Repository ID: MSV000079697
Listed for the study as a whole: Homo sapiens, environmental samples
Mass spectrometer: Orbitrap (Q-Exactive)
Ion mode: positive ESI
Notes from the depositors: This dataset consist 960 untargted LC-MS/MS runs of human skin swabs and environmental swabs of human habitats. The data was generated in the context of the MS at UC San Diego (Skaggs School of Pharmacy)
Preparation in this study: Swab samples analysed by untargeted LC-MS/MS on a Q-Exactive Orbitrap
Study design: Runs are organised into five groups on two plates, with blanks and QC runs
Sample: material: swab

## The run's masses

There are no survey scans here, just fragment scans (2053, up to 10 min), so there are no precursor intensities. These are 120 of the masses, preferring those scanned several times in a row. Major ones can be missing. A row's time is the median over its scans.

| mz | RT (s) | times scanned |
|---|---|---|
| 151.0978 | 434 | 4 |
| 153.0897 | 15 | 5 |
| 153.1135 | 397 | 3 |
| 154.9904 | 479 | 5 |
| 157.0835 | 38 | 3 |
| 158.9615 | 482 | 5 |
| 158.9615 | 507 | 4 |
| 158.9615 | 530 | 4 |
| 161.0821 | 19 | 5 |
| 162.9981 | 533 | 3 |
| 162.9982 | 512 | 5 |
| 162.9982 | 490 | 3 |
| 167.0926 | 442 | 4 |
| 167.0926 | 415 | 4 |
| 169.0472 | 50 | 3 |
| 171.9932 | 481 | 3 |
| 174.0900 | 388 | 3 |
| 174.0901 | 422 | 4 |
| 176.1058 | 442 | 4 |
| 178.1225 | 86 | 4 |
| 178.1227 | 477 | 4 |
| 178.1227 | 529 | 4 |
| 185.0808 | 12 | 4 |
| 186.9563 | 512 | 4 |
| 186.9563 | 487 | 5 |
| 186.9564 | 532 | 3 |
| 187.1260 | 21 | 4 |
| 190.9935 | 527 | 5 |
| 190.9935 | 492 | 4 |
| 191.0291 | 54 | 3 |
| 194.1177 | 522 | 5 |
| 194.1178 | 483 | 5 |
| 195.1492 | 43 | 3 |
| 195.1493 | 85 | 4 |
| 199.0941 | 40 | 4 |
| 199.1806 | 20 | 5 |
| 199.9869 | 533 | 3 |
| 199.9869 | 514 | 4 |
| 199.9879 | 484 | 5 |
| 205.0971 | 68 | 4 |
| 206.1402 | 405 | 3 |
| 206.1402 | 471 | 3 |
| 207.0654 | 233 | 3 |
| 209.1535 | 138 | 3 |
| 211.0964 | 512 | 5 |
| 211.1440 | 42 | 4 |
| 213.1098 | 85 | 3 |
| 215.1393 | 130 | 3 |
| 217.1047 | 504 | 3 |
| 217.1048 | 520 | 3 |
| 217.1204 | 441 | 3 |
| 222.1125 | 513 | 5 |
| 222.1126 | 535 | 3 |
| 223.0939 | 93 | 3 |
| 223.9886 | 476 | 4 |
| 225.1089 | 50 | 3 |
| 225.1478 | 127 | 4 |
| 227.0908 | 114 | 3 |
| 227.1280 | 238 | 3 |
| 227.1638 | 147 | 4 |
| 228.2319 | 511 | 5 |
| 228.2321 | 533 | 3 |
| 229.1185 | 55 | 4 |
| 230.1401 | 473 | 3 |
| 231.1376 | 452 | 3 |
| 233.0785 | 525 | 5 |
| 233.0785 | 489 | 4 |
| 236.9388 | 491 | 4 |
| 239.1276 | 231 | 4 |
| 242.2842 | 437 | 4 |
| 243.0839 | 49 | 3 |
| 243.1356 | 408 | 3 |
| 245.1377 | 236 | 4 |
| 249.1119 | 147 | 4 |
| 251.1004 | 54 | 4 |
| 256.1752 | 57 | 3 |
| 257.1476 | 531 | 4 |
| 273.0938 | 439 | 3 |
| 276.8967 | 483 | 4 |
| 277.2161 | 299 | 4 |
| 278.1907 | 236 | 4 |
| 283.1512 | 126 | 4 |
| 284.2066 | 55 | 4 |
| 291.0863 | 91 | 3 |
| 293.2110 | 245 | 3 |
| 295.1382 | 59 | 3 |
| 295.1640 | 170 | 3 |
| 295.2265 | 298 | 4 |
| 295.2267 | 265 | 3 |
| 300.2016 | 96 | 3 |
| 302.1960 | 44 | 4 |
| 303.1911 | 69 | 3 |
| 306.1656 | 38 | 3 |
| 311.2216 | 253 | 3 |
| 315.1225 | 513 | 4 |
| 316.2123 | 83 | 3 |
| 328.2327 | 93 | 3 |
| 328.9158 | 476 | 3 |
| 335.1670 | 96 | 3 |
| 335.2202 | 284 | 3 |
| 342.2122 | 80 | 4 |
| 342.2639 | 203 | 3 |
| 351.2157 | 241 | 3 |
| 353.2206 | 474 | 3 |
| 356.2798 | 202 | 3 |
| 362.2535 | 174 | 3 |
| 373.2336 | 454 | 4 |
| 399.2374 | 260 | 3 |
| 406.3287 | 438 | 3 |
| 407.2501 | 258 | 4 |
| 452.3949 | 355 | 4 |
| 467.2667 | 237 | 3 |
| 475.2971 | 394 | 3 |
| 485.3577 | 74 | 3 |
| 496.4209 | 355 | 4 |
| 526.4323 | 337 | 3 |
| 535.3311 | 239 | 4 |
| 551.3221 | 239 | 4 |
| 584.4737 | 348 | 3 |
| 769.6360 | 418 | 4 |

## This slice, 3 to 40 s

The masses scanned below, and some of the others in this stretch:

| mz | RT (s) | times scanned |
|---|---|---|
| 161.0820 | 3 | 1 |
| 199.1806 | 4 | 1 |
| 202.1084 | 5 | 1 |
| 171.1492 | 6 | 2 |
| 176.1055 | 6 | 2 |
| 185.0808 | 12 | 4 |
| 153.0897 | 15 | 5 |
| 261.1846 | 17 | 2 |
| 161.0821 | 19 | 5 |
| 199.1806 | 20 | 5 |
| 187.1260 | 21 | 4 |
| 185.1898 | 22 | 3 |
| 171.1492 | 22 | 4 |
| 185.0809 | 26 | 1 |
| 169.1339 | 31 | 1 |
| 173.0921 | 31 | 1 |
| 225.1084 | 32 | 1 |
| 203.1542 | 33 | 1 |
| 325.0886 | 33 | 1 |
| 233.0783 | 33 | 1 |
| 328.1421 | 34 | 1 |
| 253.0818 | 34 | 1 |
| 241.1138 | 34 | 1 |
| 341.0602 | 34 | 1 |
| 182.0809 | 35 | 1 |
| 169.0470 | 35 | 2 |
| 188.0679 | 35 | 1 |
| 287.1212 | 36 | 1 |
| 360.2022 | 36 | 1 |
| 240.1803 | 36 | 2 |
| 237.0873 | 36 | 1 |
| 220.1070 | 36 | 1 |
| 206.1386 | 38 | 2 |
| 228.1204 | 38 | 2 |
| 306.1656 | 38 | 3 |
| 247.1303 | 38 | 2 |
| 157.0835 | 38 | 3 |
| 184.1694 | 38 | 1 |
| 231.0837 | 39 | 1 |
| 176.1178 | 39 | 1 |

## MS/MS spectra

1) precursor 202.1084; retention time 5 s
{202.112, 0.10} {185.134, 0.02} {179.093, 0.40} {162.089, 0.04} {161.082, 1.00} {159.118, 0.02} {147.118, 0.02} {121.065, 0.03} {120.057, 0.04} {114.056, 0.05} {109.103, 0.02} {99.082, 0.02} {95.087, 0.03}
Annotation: The ion is C10H12N5+. This scan alone may not settle the call. Confidence 0.97.
Peak assignments: 161.082: C8H9N4+ loss of C2H3N; 202.112: precursor

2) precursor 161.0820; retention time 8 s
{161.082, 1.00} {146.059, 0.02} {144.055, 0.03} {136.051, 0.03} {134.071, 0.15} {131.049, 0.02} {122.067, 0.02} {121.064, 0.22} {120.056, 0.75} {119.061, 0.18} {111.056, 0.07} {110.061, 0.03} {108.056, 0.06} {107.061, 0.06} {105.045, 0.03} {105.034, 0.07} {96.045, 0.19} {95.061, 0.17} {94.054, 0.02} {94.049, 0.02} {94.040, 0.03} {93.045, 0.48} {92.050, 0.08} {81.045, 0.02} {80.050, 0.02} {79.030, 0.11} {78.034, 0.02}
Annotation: The ion is C8H9N4+. Confidence 0.97.
Peak assignments: 79.030: C4H3N2+ loss of C4H6N2; 92.050: C6H6N+ loss of C2H3N3; 93.045: C5H5N2+ loss of C3H4N2; 94.040: C4H4N3+ loss of C4H5N; 95.061: C5H7N2+ loss of C3H2N2; 107.061: C6H7N2+ loss of C2H2N2; 108.056: C5H6N3+ loss of C3H3N; 119.061: C7H7N2+ loss of CH2N2; 120.056: C6H6N3+ loss of C2H3N; 121.064: C6H7N3+•; 134.071: C7H8N3+ loss of HCN; 144.055: C8H6N3+ loss of NH3; 161.082: precursor

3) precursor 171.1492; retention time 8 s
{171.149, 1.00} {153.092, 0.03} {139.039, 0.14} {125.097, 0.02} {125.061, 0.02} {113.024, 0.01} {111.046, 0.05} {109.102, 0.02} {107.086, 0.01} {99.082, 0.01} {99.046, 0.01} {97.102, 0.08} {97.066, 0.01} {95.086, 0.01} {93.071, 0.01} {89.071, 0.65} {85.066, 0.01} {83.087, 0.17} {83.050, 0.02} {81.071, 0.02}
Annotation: Likely formula C9H18N2O ([M+H]+, ion C9H19N2O+). Confidence 0.90.
Candidates for C9H18N2O [M+H]+, with the chance of each: 3-Cyclohexyl-1,1-dimethylurea, CN(C)C(=O)NC1CCCCC1 (25%); 1-Cyclohexyl-3-ethylurea, CCNC(=O)NC1CCCCC1 (5%); other (70%)
Peak assignments: 89.071: C3H9N2O+ loss of C6H10; 97.102: C7H13+ loss of C2H6N2O; 171.149: precursor

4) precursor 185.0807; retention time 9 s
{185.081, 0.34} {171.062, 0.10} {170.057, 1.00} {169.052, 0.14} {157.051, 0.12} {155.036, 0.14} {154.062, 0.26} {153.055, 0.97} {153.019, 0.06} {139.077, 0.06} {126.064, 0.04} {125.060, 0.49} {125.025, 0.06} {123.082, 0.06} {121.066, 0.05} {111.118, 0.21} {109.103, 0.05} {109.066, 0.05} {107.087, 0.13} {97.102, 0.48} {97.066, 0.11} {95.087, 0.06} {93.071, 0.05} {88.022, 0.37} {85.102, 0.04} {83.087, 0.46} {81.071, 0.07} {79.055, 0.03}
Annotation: Likely formula C9H12O4 ([M+H]+, ion C9H13O4+). Confidence 0.97. Class: Phenols.
Peak assignments: 81.071: C6H9+; 95.087: C7H11+ loss of C2H2O4; 97.066: C6H9O+ loss of C3H4O3; 97.102: C7H13+ loss of C2O4; 109.066: C7H9O+ loss of C2H4O3; 125.025: C6H5O3+ loss of C3H8O; 125.060: C7H9O2+ loss of C2H4O2; 153.055: C8H9O3+ loss of CH4O; 154.062: C8H10O3+•; 170.057: C8H10O4+•; 185.081: precursor

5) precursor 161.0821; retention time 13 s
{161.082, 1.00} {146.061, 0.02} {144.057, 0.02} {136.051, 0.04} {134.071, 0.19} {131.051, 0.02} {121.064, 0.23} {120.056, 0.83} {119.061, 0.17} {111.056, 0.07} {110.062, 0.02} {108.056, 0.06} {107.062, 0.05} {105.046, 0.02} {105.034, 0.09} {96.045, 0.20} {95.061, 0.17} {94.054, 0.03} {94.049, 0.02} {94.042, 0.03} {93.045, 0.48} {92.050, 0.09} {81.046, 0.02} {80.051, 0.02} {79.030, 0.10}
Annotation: The ion is C8H9N4+. Confidence 0.97.
Peak assignments: 79.030: C4H3N2+ loss of C4H6N2; 92.050: C6H6N+ loss of C2H3N3; 93.045: C5H5N2+ loss of C3H4N2; 95.061: C5H7N2+ loss of C3H2N2; 108.056: C5H6N3+ loss of C3H3N; 119.061: C7H7N2+ loss of CH2N2; 120.056: C6H6N3+ loss of C2H3N; 121.064: C6H7N3+•; 134.071: C7H8N3+ loss of HCN; 161.082: precursor

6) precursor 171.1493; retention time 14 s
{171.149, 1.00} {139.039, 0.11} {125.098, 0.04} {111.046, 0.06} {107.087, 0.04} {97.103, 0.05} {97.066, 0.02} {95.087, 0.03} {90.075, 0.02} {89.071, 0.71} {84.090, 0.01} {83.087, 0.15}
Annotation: Likely formula C9H18N2O ([M+H]+, ion C9H19N2O+). Confidence 0.90.
Candidates for C9H18N2O [M+H]+, with the chance of each: 3-Cyclohexyl-1,1-dimethylurea, CN(C)C(=O)NC1CCCCC1 (25%); 1-Cyclohexyl-3-ethylurea, CCNC(=O)NC1CCCCC1 (5%); other (70%)
Peak assignments: 89.071: C3H9N2O+ loss of C6H10; 95.087: C7H11+ loss of C2H8N2O; 171.149: precursor

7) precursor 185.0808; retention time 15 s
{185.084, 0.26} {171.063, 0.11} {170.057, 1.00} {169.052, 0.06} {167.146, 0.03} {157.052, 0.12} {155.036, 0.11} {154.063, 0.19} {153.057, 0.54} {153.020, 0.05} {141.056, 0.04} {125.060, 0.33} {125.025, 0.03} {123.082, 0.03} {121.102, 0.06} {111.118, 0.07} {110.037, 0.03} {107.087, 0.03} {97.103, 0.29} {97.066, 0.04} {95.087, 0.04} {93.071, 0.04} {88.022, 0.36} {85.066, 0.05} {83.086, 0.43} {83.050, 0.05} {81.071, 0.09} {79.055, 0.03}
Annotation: Likely formula C9H12O4 ([M+H]+, ion C9H13O4+). Confidence 0.97.
Peak assignments: 83.086: C6H11+; 85.066: C5H9O+; 95.087: C7H11+ loss of C2H2O4; 97.066: C6H9O+ loss of C3H4O3; 125.060: C7H9O2+ loss of C2H4O2; 170.057: C8H10O4+•

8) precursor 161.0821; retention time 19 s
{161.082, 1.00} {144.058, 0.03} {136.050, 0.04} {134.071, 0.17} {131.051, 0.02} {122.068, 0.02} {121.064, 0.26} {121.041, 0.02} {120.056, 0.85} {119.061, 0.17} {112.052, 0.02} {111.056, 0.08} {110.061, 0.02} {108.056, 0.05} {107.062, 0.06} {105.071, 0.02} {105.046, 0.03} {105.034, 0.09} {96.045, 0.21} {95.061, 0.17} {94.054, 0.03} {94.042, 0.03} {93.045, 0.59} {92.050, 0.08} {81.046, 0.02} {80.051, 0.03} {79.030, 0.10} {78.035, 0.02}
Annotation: The ion is C8H9N4+. Confidence 0.97.
Peak assignments: 79.030: C4H3N2+ loss of C4H6N2; 92.050: C6H6N+ loss of C2H3N3; 93.045: C5H5N2+ loss of C3H4N2; 95.061: C5H7N2+ loss of C3H2N2; 108.056: C5H6N3+ loss of C3H3N; 119.061: C7H7N2+ loss of CH2N2; 120.056: C6H6N3+ loss of C2H3N; 121.064: C6H7N3+•; 134.071: C7H8N3+ loss of HCN; 161.082: precursor

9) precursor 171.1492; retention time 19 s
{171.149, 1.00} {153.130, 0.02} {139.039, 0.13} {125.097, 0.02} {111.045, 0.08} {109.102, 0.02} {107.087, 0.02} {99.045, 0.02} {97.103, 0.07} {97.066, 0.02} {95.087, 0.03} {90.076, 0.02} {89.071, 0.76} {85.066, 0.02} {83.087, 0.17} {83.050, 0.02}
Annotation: Likely formula C9H18N2O ([M+H]+, ion C9H19N2O+). Confidence 0.91.
Candidates for C9H18N2O [M+H]+, with the chance of each: 3-Cyclohexyl-1,1-dimethylurea, CN(C)C(=O)NC1CCCCC1 (25%); 1-Cyclohexyl-3-ethylurea, CCNC(=O)NC1CCCCC1 (5%); other (70%)
Peak assignments: 89.071: C3H9N2O+ loss of C6H10; 95.087: C7H11+ loss of C2H8N2O; 171.149: precursor

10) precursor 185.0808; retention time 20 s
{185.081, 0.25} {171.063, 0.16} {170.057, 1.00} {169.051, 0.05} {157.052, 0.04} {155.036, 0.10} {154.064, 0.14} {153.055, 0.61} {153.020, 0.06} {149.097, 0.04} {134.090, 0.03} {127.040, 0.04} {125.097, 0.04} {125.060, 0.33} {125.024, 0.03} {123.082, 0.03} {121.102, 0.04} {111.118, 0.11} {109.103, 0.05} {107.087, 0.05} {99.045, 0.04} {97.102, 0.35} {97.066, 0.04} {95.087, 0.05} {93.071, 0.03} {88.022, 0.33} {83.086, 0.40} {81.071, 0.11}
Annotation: Likely formula C9H12O4 ([M+H]+, ion C9H13O4+). Confidence 0.97.
Peak assignments: 83.086: C6H11+; 95.087: C7H11+ loss of C2H2O4; 97.102: C7H13+ loss of C2O4; 125.060: C7H9O2+ loss of C2H4O2; 153.055: C8H9O3+ loss of CH4O; 154.064: C8H10O3+•; 170.057: C8H10O4+•; 185.081: precursor

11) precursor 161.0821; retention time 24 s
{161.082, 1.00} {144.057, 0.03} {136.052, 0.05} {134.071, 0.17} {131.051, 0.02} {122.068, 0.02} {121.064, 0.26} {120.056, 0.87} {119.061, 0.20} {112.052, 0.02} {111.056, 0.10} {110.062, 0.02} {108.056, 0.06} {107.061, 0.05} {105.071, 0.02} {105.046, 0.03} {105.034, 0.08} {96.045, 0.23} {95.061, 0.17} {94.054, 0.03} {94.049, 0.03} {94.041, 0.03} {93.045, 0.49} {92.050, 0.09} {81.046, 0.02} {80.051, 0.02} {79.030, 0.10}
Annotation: The ion is C8H9N4+. Confidence 0.97.
Peak assignments: 79.030: C4H3N2+ loss of C4H6N2; 92.050: C6H6N+ loss of C2H3N3; 93.045: C5H5N2+ loss of C3H4N2; 95.061: C5H7N2+ loss of C3H2N2; 107.061: C6H7N2+ loss of C2H2N2; 108.056: C5H6N3+ loss of C3H3N; 119.061: C7H7N2+ loss of CH2N2; 120.056: C6H6N3+ loss of C2H3N; 121.064: C6H7N3+•; 134.071: C7H8N3+ loss of HCN; 161.082: precursor

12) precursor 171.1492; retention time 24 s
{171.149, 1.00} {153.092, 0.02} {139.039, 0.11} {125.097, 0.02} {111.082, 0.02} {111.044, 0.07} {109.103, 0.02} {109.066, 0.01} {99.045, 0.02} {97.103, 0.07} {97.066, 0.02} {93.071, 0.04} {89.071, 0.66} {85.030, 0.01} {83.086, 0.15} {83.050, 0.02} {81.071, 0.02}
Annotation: Likely formula C9H18N2O ([M+H]+, ion C9H19N2O+). Confidence 0.91.
Candidates for C9H18N2O [M+H]+, with the chance of each: 3-Cyclohexyl-1,1-dimethylurea, CN(C)C(=O)NC1CCCCC1 (25%); 1-Cyclohexyl-3-ethylurea, CCNC(=O)NC1CCCCC1 (5%); other (70%)
Peak assignments: 83.086: C6H11+ loss of C3H8N2O; 89.071: C3H9N2O+ loss of C6H10; 171.149: precursor

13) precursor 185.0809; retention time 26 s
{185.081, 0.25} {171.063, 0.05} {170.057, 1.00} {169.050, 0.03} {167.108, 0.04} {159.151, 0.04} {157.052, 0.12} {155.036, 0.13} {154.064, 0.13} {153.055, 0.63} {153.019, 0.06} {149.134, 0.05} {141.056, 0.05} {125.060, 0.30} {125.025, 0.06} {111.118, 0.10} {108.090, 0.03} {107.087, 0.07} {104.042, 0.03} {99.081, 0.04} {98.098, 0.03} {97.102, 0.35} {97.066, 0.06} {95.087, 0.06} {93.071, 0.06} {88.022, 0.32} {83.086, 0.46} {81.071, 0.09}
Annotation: Likely formula C9H12O4 ([M+H]+, ion C9H13O4+). Confidence 0.97.
Peak assignments: 81.071: C6H9+; 83.086: C6H11+; 97.066: C6H9O+ loss of C3H4O3; 97.102: C7H13+ loss of C2O4; 99.081: C6H11O+ loss of C3H2O3; 107.087: C8H11+ loss of CH2O4; 125.025: C6H5O3+ loss of C3H8O; 125.060: C7H9O2+ loss of C2H4O2; 141.056: C7H9O3+ loss of C2H4O; 153.055: C8H9O3+ loss of CH4O; 170.057: C8H10O4+•; 185.081: precursor

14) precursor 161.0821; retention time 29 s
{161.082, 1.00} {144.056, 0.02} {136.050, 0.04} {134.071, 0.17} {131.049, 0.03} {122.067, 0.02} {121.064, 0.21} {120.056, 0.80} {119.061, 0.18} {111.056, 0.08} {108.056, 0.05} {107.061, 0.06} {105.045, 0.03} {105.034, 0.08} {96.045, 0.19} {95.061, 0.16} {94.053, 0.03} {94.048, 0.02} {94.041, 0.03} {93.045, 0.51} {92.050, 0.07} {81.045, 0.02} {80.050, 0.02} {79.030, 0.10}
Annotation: The ion is C8H9N4+. Confidence 0.97.
Peak assignments: 79.030: C4H3N2+ loss of C4H6N2; 92.050: C6H6N+ loss of C2H3N3; 93.045: C5H5N2+ loss of C3H4N2; 95.061: C5H7N2+ loss of C3H2N2; 107.061: C6H7N2+ loss of C2H2N2; 108.056: C5H6N3+ loss of C3H3N; 119.061: C7H7N2+ loss of CH2N2; 120.056: C6H6N3+ loss of C2H3N; 121.064: C6H7N3+•; 134.071: C7H8N3+ loss of HCN; 161.082: precursor

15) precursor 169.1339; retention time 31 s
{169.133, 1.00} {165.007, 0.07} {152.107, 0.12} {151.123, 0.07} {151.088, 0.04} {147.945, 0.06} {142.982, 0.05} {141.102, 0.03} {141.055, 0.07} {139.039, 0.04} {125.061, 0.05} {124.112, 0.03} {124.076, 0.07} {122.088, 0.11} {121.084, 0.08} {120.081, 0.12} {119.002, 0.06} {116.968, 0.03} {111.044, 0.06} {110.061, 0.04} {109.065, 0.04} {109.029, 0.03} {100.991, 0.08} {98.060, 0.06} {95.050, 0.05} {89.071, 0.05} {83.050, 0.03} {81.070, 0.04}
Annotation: Tentative composition C9H17N2O+. The call may need more than this one scan.

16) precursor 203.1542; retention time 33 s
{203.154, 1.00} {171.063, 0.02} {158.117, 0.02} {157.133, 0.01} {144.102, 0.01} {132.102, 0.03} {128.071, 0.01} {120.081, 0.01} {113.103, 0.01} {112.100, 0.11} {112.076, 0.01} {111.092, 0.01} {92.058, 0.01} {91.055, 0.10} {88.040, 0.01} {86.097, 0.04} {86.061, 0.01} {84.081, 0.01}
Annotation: Likely formula C13H18N2 ([M+H]+, ion C13H19N2+). Confidence 0.84.
Peak assignments: 84.081: C5H10N+; 86.097: C5H12N+; 91.055: C7H7+; 111.092: C6H11N2+ loss of C7H8; 120.081: C8H10N+ loss of C5H9N; 203.154: precursor

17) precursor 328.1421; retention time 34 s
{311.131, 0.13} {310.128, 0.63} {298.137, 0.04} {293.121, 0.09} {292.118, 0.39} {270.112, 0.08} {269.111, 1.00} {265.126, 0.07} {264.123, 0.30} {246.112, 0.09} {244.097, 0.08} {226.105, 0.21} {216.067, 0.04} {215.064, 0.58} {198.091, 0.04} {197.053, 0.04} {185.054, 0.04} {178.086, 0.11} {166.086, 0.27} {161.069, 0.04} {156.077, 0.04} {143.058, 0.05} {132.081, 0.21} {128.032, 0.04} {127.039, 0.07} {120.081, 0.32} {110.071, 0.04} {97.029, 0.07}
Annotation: Small ions: 132.081 C9H10N+, 127.039 C6H7O3+, 120.081 C8H10N+, 97.029 C5H5O2+. Often a marker: 120.081 (phenylalanine immonium); isomers are possible. Formula: undetermined. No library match.

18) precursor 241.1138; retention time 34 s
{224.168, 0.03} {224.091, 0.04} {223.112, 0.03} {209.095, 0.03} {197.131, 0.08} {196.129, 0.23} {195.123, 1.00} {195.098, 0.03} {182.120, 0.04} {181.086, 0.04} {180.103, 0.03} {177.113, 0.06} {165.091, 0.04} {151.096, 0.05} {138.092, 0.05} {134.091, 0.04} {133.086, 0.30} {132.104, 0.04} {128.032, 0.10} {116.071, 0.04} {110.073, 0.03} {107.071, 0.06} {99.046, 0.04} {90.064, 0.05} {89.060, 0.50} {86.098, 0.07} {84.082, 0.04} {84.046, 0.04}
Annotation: Formula: undetermined. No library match.

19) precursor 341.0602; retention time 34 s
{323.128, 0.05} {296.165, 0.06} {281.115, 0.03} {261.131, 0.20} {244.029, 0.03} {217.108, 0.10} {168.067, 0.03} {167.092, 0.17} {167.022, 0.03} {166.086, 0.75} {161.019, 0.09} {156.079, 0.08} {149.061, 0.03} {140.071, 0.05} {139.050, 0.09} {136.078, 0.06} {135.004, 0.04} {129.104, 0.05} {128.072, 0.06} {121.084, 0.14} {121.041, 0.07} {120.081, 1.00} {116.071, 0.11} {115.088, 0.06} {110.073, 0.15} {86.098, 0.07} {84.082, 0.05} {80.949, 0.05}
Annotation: Small ions: 140.071 C7H10NO2+, 139.050 C6H7N2O2+, 120.081 C8H10N+, 116.071 C5H10NO2+. Often a marker: 120.081 (phenylalanine immonium); isomers are possible. Formula: undetermined. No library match.

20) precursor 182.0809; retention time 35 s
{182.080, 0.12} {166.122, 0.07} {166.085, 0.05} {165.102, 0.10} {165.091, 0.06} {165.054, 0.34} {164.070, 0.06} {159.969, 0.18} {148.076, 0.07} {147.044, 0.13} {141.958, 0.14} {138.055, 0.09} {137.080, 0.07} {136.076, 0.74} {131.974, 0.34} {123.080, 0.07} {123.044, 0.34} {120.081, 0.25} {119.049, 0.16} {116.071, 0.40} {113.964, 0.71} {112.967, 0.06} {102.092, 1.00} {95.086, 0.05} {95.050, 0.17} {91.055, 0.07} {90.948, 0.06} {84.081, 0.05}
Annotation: Likely formula C9H11NO3 ([M+H]+, ion C9H12NO3+). Confidence 0.81.
Candidates for C9H11NO3 [M+H]+, with the chance of each: Tyrosine, NC(Cc1ccc(O)cc1)C(=O)O (26%); o-Tyrosine, NC(Cc1ccccc1O)C(=O)O (6%); 3-Hydroxyphenylalanine, NC(Cc1cccc(O)c1)C(=O)O (3%); other (65%)
Peak assignments: 84.081: C5H10N+ loss of C4H2O3; 91.055: C7H7+ loss of C2H5NO3; 95.050: C6H7O+ loss of C3H5NO2; 95.086: C7H11+ loss of C2HNO3; 116.071: C5H10NO2+ loss of C4H2O; 119.049: C8H7O+ loss of CH5NO2; 120.081: C8H10N+ loss of CH2O3; 123.044: C7H7O2+ loss of C2H5NO; 123.080: C8H11O+ loss of CHNO2; 136.076: C8H10NO+ loss of CH2O2; 138.055: C7H8NO2+ loss of C2H4O; 147.044: C9H7O2+ loss of H2O + NH3; 164.070: C9H10NO2+ loss of H2O; 165.054: C9H9O3+ loss of NH3; 182.080: precursor

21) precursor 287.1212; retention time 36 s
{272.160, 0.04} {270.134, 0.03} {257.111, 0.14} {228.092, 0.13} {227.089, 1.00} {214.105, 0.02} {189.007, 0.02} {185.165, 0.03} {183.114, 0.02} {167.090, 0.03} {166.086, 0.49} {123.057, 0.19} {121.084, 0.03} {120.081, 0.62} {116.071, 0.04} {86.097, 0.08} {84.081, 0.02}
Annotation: Tentative composition C10H20N2NaO6+. Another ion of the same compound would help confirm this. Confidence 0.57.
Peak assignments: 86.097: C5H12N+; 120.081: C8H10N+; 166.086: C9H12NO2+; 227.089: C9H16NaO5+ loss of CH4N2O; 257.111: C9H18N2NaO5+ loss of CH2O

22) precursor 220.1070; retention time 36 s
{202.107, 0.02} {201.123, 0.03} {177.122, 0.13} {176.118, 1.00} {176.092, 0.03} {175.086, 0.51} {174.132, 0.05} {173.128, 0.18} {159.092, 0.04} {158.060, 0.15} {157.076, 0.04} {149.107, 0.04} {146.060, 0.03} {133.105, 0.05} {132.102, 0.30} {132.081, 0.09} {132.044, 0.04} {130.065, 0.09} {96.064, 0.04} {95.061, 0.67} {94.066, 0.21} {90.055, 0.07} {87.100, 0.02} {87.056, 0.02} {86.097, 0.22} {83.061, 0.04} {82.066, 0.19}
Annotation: Likely formula C11H13N3O2 ([M+H]+, ion C11H14N3O2+). Confidence 0.78.
Peak assignments: 82.066: C5H8N+; 90.055: C3H8NO2+; 94.066: C6H8N+; 95.061: C5H7N2+; 130.065: C9H8N+ loss of C2H6N2O2; 132.081: C9H10N+ loss of C2H4N2O2; 158.060: C10H8NO+ loss of CH6N2O; 159.092: C10H11N2+ loss of CH3NO2; 175.086: C10H11N2O+ loss of CH3NO; 176.118: C10H14N3+ loss of CO2

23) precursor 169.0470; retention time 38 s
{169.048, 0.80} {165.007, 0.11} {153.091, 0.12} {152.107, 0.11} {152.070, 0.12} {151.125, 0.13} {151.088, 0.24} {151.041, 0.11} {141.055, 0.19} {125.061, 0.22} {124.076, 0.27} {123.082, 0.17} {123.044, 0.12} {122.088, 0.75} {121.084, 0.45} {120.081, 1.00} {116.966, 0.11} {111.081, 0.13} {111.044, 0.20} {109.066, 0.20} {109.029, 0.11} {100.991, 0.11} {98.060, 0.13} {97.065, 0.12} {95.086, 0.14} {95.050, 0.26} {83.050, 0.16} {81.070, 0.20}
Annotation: Small ions: 97.065 C6H9O+, 83.050 C5H7O+. Formula: undetermined. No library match.

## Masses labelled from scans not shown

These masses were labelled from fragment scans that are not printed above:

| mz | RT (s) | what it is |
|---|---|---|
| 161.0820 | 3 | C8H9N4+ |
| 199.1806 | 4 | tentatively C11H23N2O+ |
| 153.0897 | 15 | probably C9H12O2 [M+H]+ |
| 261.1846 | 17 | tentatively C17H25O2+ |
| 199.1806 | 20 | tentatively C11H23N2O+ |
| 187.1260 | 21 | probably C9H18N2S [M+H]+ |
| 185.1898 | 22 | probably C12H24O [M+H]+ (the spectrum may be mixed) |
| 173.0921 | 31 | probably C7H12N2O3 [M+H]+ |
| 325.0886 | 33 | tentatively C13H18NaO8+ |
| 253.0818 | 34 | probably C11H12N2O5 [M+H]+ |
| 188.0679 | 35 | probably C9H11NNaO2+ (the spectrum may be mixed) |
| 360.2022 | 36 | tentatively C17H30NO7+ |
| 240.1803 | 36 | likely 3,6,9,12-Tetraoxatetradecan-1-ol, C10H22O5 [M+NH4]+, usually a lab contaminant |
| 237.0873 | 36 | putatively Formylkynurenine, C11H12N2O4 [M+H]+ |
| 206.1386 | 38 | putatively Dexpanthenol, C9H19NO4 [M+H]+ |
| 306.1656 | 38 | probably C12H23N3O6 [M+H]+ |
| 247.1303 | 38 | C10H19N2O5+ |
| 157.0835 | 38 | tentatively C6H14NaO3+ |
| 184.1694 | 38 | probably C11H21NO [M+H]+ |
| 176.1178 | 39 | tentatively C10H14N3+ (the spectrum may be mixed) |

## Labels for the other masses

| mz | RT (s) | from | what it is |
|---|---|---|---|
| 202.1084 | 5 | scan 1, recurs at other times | probably C10H12N5+ (perhaps background, or a peak's tail) |
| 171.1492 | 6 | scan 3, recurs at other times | probably C9H18N2O [M+H]+ (perhaps background, or a peak's tail) |
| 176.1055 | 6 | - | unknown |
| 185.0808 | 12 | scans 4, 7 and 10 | probably C9H12O4 [M+H]+ |
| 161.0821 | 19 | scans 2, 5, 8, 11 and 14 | C8H9N4+ |
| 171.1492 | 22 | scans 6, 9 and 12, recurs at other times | probably C9H18N2O [M+H]+ (perhaps background, or a peak's tail) |
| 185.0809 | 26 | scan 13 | probably C9H12O4 [M+H]+ |
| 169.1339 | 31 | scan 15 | tentatively C9H17N2O+ |
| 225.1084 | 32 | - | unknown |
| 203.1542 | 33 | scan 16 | probably C13H18N2 [M+H]+ |
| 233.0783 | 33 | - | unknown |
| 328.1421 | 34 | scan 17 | unknown |
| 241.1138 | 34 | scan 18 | unknown |
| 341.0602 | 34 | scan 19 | unknown |
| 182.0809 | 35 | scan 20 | probably C9H11NO3 [M+H]+ |
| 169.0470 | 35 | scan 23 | unknown |
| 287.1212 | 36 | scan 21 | tentatively C10H20N2NaO6+ |
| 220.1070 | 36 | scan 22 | probably C11H13N3O2 [M+H]+ |
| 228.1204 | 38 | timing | probably [M+Na]+ of the molecule that gives 206.1386 (putatively Dexpanthenol) |
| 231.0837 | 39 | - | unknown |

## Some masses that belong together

- At 38 s, 2 masses probably come from one molecule, putatively Dexpanthenol (C9H19NO4): 206.1386 [M+H]+ and 228.1204 [M+Na]+.